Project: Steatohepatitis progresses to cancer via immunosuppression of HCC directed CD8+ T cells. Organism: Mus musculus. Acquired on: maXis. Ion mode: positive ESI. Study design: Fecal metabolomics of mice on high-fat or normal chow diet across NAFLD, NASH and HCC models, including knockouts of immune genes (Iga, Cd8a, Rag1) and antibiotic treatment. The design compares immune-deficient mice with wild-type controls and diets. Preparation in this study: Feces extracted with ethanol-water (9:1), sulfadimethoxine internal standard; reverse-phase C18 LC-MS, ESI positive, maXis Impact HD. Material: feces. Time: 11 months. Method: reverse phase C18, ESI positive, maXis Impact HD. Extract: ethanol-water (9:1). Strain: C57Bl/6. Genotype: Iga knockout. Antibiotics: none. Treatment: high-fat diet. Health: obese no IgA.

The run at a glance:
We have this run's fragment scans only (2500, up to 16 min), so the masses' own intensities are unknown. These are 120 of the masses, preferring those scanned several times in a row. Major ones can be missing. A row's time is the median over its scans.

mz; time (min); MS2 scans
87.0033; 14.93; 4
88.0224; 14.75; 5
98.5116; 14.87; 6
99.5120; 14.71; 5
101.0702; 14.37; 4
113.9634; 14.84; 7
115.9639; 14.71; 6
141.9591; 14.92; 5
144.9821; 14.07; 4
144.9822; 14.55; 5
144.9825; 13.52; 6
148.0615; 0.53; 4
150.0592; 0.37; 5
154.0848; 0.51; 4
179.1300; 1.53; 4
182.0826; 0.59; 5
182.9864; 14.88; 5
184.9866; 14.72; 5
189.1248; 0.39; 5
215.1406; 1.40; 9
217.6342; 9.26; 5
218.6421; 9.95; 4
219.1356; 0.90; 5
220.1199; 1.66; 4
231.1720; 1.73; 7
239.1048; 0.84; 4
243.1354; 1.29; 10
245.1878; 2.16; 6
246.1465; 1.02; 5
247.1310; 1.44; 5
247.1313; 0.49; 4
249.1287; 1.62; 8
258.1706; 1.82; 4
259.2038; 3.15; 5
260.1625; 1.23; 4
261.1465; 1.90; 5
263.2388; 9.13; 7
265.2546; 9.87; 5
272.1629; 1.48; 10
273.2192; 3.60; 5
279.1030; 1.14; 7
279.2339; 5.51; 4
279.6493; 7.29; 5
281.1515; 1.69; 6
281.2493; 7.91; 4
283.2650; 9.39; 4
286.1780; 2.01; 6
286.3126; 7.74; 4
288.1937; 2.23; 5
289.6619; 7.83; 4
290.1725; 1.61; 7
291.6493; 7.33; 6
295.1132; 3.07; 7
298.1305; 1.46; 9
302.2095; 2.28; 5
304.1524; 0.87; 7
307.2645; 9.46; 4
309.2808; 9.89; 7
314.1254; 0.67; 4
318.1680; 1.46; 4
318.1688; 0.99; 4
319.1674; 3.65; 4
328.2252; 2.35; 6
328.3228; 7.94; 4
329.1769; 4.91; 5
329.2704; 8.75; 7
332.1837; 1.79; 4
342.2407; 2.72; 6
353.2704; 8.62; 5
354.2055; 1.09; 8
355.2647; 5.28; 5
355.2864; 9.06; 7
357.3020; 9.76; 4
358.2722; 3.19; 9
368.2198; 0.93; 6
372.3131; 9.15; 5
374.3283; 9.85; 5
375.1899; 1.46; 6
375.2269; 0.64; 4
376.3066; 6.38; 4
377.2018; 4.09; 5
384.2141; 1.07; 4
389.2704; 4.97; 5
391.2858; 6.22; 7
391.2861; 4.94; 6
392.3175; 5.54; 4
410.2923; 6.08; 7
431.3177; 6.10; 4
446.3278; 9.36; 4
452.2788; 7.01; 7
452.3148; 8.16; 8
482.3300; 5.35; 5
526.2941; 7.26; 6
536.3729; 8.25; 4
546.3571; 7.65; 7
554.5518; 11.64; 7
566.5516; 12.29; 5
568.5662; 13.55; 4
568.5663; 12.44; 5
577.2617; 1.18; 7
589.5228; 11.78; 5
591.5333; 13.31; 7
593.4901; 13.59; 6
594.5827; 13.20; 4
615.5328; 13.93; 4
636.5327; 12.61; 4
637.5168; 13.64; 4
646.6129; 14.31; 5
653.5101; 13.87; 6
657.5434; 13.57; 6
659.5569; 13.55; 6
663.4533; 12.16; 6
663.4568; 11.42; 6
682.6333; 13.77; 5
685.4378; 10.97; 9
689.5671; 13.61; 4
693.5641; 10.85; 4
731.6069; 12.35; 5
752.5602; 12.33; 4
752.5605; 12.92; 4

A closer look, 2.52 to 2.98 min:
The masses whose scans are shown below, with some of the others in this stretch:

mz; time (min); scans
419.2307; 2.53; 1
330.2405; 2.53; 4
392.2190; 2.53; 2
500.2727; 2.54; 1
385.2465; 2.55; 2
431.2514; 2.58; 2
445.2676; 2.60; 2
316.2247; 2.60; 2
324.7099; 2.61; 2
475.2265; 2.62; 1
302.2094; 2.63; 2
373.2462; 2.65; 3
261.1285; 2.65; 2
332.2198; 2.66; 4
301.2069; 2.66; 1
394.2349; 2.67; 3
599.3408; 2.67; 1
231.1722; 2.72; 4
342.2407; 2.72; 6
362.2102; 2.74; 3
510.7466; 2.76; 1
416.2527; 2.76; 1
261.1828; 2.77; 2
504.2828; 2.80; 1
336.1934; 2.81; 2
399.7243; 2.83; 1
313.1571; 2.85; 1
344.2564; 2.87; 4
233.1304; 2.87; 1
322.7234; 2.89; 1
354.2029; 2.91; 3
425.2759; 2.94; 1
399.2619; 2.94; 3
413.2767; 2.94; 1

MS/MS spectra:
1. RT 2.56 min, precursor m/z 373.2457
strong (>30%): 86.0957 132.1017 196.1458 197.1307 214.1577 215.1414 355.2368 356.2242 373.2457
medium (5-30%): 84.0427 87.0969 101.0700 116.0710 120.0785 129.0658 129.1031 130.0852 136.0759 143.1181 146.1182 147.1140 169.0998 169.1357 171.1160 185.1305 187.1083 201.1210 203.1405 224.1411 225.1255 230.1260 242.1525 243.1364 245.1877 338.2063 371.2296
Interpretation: C17H33N4O5+; most likely C17H32N4O5 as [M+H]+. No structure assigned. Confidence 0.98.
Possible structures for C17H32N4O5 [M+H]+ (probability): Gln-Leu-Leu, CC(C)CC(NC(=O)C(CC(C)C)NC(=O)C(N)CCC(N)=O)C(=O)O 6% | Gln-Ile-Leu, CCC(C)C(NC(=O)C(N)CCC(N)=O)C(=O)NC(CC(C)C)C(=O)O 4% | Gln-Leu-Ile, CCC(C)C(NC(=O)C(CC(C)C)NC(=O)C(N)CCC(N)=O)C(=O)O 3% | other 87%
Peak formulas, by exact mass: 373.2457 C17H33N4O5+ (precursor) | 355.2368 C17H31N4O4+ | 338.2063 C17H28N3O4+ | 245.1877 C12H25N2O3+ | 215.1414 C15H19O+ | 214.1577 C15H20N+ | 203.1405 C9H19N2O3+ | 197.1307 C15H17+ | 187.1083 C8H15N2O3+ | 171.1160 C13H15+ | 169.0998 C13H13+ | 147.1140 C6H15N2O2+ | 146.1182 C7H16NO2+ | 143.1181 C7H15N2O+ | 136.0759 C8H10NO+ | 132.1017 C6H14NO2+ | 130.0852 C6H12NO2+ | 129.1031 C6H13N2O+ | 129.0658 C5H9N2O2+ | 116.0710 C5H10NO2+ | 101.0700 C4H9N2O+ | 86.0957 C5H12N+

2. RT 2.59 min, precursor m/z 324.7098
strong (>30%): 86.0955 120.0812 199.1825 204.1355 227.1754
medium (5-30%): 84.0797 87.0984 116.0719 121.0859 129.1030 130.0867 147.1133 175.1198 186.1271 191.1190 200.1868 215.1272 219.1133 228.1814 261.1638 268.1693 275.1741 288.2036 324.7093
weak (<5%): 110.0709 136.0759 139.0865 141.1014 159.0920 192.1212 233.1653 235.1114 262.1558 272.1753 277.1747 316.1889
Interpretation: By mass alone: 120.0812 C8H10N+, 116.0719 C5H10NO2+, 86.0955 C5H12N+, 84.0797 C5H10N+. Often a marker: 120.0812 (phenylalanine immonium), 86.0955 (leucine or isoleucine immonium); isomers are possible.

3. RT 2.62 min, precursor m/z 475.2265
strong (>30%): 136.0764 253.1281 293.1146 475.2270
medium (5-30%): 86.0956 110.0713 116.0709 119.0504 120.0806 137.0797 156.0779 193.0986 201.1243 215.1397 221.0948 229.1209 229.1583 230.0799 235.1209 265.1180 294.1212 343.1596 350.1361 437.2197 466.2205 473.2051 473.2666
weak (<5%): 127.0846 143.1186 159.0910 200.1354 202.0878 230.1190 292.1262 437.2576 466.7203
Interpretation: By mass alone: 116.0709 C5H10NO2+, 86.0956 C5H12N+. Often a marker: 86.0956 (leucine or isoleucine immonium); isomers are possible.

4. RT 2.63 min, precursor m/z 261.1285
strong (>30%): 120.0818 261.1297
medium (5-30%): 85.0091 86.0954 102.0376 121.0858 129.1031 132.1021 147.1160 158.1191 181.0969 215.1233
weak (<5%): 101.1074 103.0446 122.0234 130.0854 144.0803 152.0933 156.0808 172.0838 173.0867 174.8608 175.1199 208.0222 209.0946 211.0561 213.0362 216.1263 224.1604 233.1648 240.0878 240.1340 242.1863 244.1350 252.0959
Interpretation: Neutral losses: CH2O2 to 215.1233. By mass alone: 101.1074 C5H13N2+.

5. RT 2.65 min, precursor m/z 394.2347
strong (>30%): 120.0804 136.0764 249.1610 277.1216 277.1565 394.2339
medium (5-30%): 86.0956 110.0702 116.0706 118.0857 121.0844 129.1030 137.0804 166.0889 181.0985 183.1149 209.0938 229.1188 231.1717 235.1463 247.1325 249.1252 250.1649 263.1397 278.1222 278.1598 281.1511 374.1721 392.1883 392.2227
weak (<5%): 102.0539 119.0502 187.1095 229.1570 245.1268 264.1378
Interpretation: Tentatively Tyr-Val-Ile, CCC(C)C(NC(=O)C(NC(=O)C(N)Cc1ccc(O)cc1)C(C)C)C(=O)O or a related isomer (C20H31N3O5, [M+H]+). Confidence 0.51.
Peak formulas, by exact mass: 394.2339 C20H32N3O5+ (precursor) | 277.1565 C15H21N2O3+ | 263.1397 C14H19N2O3+ | 249.1610 C14H21N2O2+ | 247.1325 C15H19O3+ | 235.1463 C18H19+ | 231.1717 C11H23N2O3+ | 229.1188 C10H17N2O4+ | 209.0938 C10H13N2O3+ | 181.0985 C9H13N2O2+ | 136.0764 C8H10NO+ | 129.1030 C6H13N2O+ | 120.0804 C8H10N+ | 119.0502 C8H7O+ | 118.0857 C5H12NO2+ | 116.0706 C5H10NO2+ | 110.0702 C5H8N3+ | 102.0539 C4H8NO2+ | 86.0956 C5H12N+

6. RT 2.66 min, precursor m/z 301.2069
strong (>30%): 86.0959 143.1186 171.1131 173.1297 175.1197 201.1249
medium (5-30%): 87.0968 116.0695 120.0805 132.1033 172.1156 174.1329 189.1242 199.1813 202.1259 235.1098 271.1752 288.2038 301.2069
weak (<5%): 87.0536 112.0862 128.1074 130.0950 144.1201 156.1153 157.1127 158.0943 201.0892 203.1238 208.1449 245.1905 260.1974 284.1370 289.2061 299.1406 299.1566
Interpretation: By mass alone: 86.0959 C5H12N+. Often a marker: 86.0959 (leucine or isoleucine immonium); isomers are possible.

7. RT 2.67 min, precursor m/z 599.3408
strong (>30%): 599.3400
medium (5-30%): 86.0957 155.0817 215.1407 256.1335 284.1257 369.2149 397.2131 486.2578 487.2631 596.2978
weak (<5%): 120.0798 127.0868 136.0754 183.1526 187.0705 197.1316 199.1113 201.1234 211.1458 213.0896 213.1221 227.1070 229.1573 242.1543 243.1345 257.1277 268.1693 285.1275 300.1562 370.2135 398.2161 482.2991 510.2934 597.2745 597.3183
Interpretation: C27H47N6O9+; most likely C27H46N6O9 as [M+H]+. No structure assigned. Confidence 0.79.
Peak formulas, by exact mass: 599.3400 C27H47N6O9+ (precursor) | 510.2934 C24H40N5O7+ | 482.2991 C23H40N5O6+ | 300.1562 C13H22N3O5+ | 268.1693 C18H22NO+ | 257.1277 C15H17N2O2+ | 256.1335 C16H18NO2+ | 242.1543 C16H20NO+ | 227.1070 C15H15O2+ | 215.1407 C10H19N2O3+ | 211.1458 C11H19N2O2+ | 201.1234 C9H17N2O3+ | 199.1113 C14H15O+ | 197.1316 C15H17+ | 187.0705 C7H11N2O4+ | 155.0817 C7H11N2O2+ | 136.0754 C8H10NO+ | 127.0868 C6H11N2O+ | 120.0798 C8H10N+ | 86.0957 C5H12N+

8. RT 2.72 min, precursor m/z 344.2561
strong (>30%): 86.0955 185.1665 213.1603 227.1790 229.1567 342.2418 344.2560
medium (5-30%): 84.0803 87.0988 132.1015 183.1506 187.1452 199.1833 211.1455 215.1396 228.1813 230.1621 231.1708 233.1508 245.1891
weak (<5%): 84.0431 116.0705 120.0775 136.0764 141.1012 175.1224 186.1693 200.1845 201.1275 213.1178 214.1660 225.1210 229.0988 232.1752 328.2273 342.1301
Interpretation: Tentatively Leu-Ile-Val, CCC(C)C(NC(=O)C(N)CC(C)C)C(=O)NC(C(=O)O)C(C)C or a related isomer (C17H33N3O4, [M+H]+). Confidence 0.52.
Peak formulas, by exact mass: 344.2560 C17H34N3O4+ (precursor) | 233.1508 C10H21N2O4+ | 231.1708 C11H23N2O3+ | 215.1396 C10H19N2O3+ | 213.1603 C11H21N2O2+ | 211.1455 C11H19N2O2+ | 187.1452 C9H19N2O2+ | 183.1506 C10H19N2O+ | 132.1015 C6H14NO2+ | 86.0955 C5H12N+ | 84.0803 C5H10N+

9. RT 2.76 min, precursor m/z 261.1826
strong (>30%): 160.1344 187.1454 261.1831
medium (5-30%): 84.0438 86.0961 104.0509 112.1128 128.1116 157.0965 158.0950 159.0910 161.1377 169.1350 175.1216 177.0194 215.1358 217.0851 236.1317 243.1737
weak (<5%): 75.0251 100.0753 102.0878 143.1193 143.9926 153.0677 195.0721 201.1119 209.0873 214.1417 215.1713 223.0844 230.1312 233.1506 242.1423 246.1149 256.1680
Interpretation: C12H25N2O4+; most likely C12H24N2O4 as [M+H]+. No structure assigned. Confidence 0.78. Likely class: Carboxylic acids and derivatives.
Peak formulas, by exact mass: 261.1831 C12H25N2O4+ (precursor) | 233.1506 C10H21N2O4+ | 214.1417 C11H20NO3+ | 201.1119 C10H17O4+ | 187.1454 C9H19N2O2+ | 175.1216 C11H15N2+ | 169.1350 C9H17N2O+ | 160.1344 C8H18NO2+ | 159.0910 C10H11N2+ | 158.0950 C11H12N+ | 157.0965 C7H13N2O2+ | 112.1128 C7H14N+ | 104.0509 C7H6N+ | 100.0753 C5H10NO+ | 86.0961 C5H12N+ | 84.0438 C4H6NO+

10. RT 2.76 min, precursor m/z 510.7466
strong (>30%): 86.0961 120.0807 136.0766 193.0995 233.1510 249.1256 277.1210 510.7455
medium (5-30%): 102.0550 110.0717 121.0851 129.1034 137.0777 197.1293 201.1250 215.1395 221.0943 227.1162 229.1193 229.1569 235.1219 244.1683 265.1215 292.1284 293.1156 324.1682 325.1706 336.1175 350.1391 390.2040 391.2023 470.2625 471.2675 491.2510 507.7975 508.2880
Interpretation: By mass alone: 136.0766 C8H10NO+, 129.1034 C6H13N2O+, 120.0807 C8H10N+, 102.0550 C4H8NO2+, 86.0961 C5H12N+. Often a marker: 136.0766 (tyrosine immonium), 120.0807 (phenylalanine immonium), 86.0961 (leucine or isoleucine immonium); isomers are possible.

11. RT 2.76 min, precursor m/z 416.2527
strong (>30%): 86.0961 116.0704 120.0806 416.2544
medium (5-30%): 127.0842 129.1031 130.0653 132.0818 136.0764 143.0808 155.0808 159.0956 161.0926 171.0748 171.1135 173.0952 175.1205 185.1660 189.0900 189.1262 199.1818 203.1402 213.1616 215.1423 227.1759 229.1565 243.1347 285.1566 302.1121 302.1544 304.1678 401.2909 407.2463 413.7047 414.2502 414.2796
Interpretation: By mass alone: 130.0653 C9H8N+, 116.0704 C5H10NO2+, 86.0961 C5H12N+. Often a marker: 86.0961 (leucine or isoleucine immonium); isomers are possible.

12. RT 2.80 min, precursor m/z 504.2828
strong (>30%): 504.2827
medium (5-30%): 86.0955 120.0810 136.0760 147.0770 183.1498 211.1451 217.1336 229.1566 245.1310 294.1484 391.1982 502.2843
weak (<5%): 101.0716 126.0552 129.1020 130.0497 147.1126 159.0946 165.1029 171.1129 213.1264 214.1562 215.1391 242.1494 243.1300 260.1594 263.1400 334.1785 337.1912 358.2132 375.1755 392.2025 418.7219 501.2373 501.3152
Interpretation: C25H38N5O6+; most likely C25H37N5O6 as [M+H]+. No structure assigned. A better scan would help confirm this. Confidence 0.86.
Peak formulas, by exact mass: 504.2827 C25H38N5O6+ (precursor) | 358.2132 C20H28N3O3+ | 337.1912 C21H25N2O2+ | 294.1484 C19H20NO2+ | 263.1400 C14H19N2O3+ | 260.1594 C11H22N3O4+ | 245.1310 C19H17+ | 243.1300 C6H19N4O6+ | 242.1494 C11H20N3O3+ | 217.1336 C13H17N2O+ | 215.1391 C10H19N2O3+ | 213.1264 C15H17O+ | 211.1451 C11H19N2O2+ | 183.1498 C10H19N2O+ | 171.1129 C8H15N2O2+ | 165.1029 C9H13N2O+ | 147.1126 C6H15N2O2+ | 147.0770 C5H11N2O3+ | 136.0760 C8H10NO+ | 130.0497 C5H8NO3+ | 129.1020 C6H13N2O+ | 126.0552 C6H8NO2+ | 120.0810 C8H10N+ | 101.0716 C4H9N2O+ | 86.0955 C5H12N+

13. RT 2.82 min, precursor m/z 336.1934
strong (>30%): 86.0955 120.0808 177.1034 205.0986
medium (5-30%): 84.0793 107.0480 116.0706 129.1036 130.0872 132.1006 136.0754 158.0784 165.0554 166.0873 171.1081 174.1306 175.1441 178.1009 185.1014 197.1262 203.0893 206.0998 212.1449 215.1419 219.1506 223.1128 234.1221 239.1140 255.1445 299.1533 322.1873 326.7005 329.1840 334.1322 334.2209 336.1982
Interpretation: C17H26N3O4+; most likely C17H25N3O4 as [M+H]+. No structure assigned. Confidence 0.95.
Possible structures for C17H25N3O4 [M+H]+ (probability): Gly-Phe-Leu, CC(C)CC(NC(=O)C(Cc1ccccc1)NC(=O)CN)C(=O)O 19% | Gly-Phe-Ile, CCC(C)C(NC(=O)C(Cc1ccccc1)NC(=O)CN)C(=O)O 9% | other 72%
Peak formulas, by exact mass: 234.1221 C12H16N3O2+ | 223.1128 C16H15O+ | 219.1506 C13H19N2O+ | 215.1419 C15H19O+ | 212.1449 C15H18N+ | 205.0986 C11H13N2O2+ | 177.1034 C10H13N2O+ | 175.1441 C8H19N2O2+ | 166.0873 C9H12NO2+ | 165.0554 C9H9O3+ | 136.0754 C8H10NO+ | 132.1006 C6H14NO2+ | 130.0872 C6H12NO2+ | 129.1036 C6H13N2O+ | 120.0808 C8H10N+ | 116.0706 C5H10NO2+ | 86.0955 C5H12N+ | 84.0793 C5H10N+

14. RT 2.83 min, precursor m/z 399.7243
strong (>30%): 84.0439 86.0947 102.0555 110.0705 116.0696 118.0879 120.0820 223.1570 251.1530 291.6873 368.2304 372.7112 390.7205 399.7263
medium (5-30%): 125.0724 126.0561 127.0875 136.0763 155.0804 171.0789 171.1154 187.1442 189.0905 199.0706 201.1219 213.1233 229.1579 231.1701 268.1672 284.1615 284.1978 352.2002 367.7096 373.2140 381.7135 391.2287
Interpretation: Neutral losses: H2O to 381.7135, HCN to 372.7112. By mass alone: 127.0875 C6H11N2O+, 126.0561 C6H8NO2+, 116.0696 C5H10NO2+, 102.0555 C4H8NO2+.

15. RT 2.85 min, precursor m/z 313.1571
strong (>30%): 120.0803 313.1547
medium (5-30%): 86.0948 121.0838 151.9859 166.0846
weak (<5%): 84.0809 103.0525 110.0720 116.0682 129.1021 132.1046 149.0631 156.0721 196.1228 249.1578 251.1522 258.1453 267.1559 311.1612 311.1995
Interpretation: Tentatively Phe-Phe, NC(Cc1ccccc1)C(=O)NC(Cc1ccccc1)C(=O)O or a related isomer (C18H20N2O3, [M+H]+). A better scan would help confirm this. Confidence 0.52.
Peak formulas, by exact mass: 313.1547 C18H21N2O3+ (precursor) | 166.0846 C9H12NO2+ | 120.0803 C8H10N+

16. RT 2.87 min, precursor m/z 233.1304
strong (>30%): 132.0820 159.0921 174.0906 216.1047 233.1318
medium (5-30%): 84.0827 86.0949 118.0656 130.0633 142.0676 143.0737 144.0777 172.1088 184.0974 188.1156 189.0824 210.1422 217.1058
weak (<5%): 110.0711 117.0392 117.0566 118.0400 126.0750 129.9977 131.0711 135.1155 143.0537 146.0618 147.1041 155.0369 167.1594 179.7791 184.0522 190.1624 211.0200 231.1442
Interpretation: The ion is C13H17N2O2+. A better scan would help confirm this.

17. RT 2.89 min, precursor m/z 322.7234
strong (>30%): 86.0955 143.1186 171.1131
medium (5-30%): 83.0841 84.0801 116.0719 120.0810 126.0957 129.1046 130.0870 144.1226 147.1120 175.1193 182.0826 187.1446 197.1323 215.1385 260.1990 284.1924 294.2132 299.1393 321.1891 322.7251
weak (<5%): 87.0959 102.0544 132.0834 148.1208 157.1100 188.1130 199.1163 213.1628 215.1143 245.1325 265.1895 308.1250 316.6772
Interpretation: By mass alone: 120.0810 C8H10N+, 116.0719 C5H10NO2+, 86.0955 C5H12N+, 84.0801 C5H10N+, 83.0841 C6H11+. Often a marker: 86.0955 (leucine or isoleucine immonium); isomers are possible.

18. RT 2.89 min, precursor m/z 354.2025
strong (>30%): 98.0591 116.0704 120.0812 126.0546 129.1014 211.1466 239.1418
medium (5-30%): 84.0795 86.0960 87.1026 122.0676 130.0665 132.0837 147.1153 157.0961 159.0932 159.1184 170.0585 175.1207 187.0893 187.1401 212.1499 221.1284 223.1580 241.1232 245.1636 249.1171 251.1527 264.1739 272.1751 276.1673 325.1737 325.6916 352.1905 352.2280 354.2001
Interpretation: Tentative composition C17H28N3O5+. A better scan would help confirm this. Confidence 0.68.
Peak formulas, by exact mass: 354.2001 C17H28N3O5+ (precursor) | 325.1737 C16H25N2O5+ | 272.1751 C16H22N3O+ | 245.1636 C15H21N2O+ | 241.1232 C16H17O2+ | 221.1284 C12H17N2O2+ | 211.1466 C16H19+ | 170.0585 C11H8NO+ | 157.0961 C7H13N2O2+ | 147.1153 C11H15+ | 130.0665 C9H8N+ | 129.1014 C6H13N2O+ | 126.0546 C6H8NO2+ | 120.0812 C8H10N+ | 116.0704 C5H10NO2+ | 98.0591 C5H8NO+ | 86.0960 C5H12N+ | 84.0795 C5H10N+

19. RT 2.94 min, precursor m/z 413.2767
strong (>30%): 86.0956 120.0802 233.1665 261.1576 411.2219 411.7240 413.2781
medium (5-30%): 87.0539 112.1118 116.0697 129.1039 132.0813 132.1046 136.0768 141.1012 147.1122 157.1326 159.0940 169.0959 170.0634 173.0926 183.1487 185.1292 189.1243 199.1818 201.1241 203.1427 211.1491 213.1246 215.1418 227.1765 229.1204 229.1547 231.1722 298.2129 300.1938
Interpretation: C20H37N4O5+; most likely C20H36N4O5 as [M+H]+. No structure assigned. A better scan would help confirm this. Confidence 0.73.
Peak formulas, by exact mass: 413.2781 C20H37N4O5+ (precursor) | 298.2129 C15H28N3O3+ | 233.1665 C14H21N2O+ | 229.1547 C11H21N2O3+ | 227.1765 C12H23N2O2+ | 215.1418 C15H19O+ | 213.1246 C10H17N2O3+ | 211.1491 C16H19+ | 203.1427 C14H19O+ | 201.1241 C9H17N2O3+ | 199.1818 C11H23N2O+ | 189.1243 C8H17N2O3+ | 185.1292 C9H17N2O2+ | 183.1487 C10H19N2O+ | 173.0926 C7H13N2O3+ | 169.0959 C8H13N2O2+ | 157.1326 C8H17N2O+ | 147.1122 C6H15N2O2+ | 141.1012 C7H13N2O+ | 136.0768 C8H10NO+ | 132.0813 C9H10N+ | 120.0802 C8H10N+ | 116.0697 C5H10NO2+ | 112.1118 C7H14N+ | 87.0539 C3H7N2O+ | 86.0956 C5H12N+

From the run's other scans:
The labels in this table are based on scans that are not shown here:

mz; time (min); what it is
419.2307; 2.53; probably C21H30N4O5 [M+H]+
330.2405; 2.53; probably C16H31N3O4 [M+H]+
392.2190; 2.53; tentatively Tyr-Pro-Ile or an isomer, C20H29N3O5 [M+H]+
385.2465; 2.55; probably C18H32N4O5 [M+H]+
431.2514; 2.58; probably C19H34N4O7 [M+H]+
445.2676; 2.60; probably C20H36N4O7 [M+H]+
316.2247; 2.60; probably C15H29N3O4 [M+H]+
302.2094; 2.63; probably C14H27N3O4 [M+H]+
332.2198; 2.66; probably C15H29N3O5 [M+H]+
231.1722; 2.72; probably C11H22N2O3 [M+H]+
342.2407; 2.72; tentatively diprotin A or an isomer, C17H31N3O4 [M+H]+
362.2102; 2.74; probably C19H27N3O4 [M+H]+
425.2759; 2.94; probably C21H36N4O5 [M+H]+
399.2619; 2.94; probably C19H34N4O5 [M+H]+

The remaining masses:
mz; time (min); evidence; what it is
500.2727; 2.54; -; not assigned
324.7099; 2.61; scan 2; not assigned
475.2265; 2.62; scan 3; not assigned
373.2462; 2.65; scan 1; probably C17H32N4O5 [M+H]+
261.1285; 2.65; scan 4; not assigned
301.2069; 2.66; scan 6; not assigned
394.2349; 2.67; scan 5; tentatively Tyr-Val-Ile or an isomer, C20H31N3O5 [M+H]+
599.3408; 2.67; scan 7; probably C27H46N6O9 [M+H]+
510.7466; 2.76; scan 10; not assigned
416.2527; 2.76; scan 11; not assigned
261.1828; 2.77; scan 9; probably C12H24N2O4 [M+H]+
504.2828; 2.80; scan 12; probably C25H37N5O6 [M+H]+
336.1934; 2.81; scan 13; probably C17H25N3O4 [M+H]+
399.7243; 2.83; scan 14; not assigned
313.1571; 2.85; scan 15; tentatively Phe-Phe or an isomer, C18H20N2O3 [M+H]+
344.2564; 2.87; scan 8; tentatively Leu-Ile-Val or an isomer, C17H33N3O4 [M+H]+
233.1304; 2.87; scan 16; probably C13H17N2O2+
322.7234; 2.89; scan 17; not assigned
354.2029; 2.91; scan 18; tentatively C17H28N3O5+
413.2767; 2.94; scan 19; probably C20H36N4O5 [M+H]+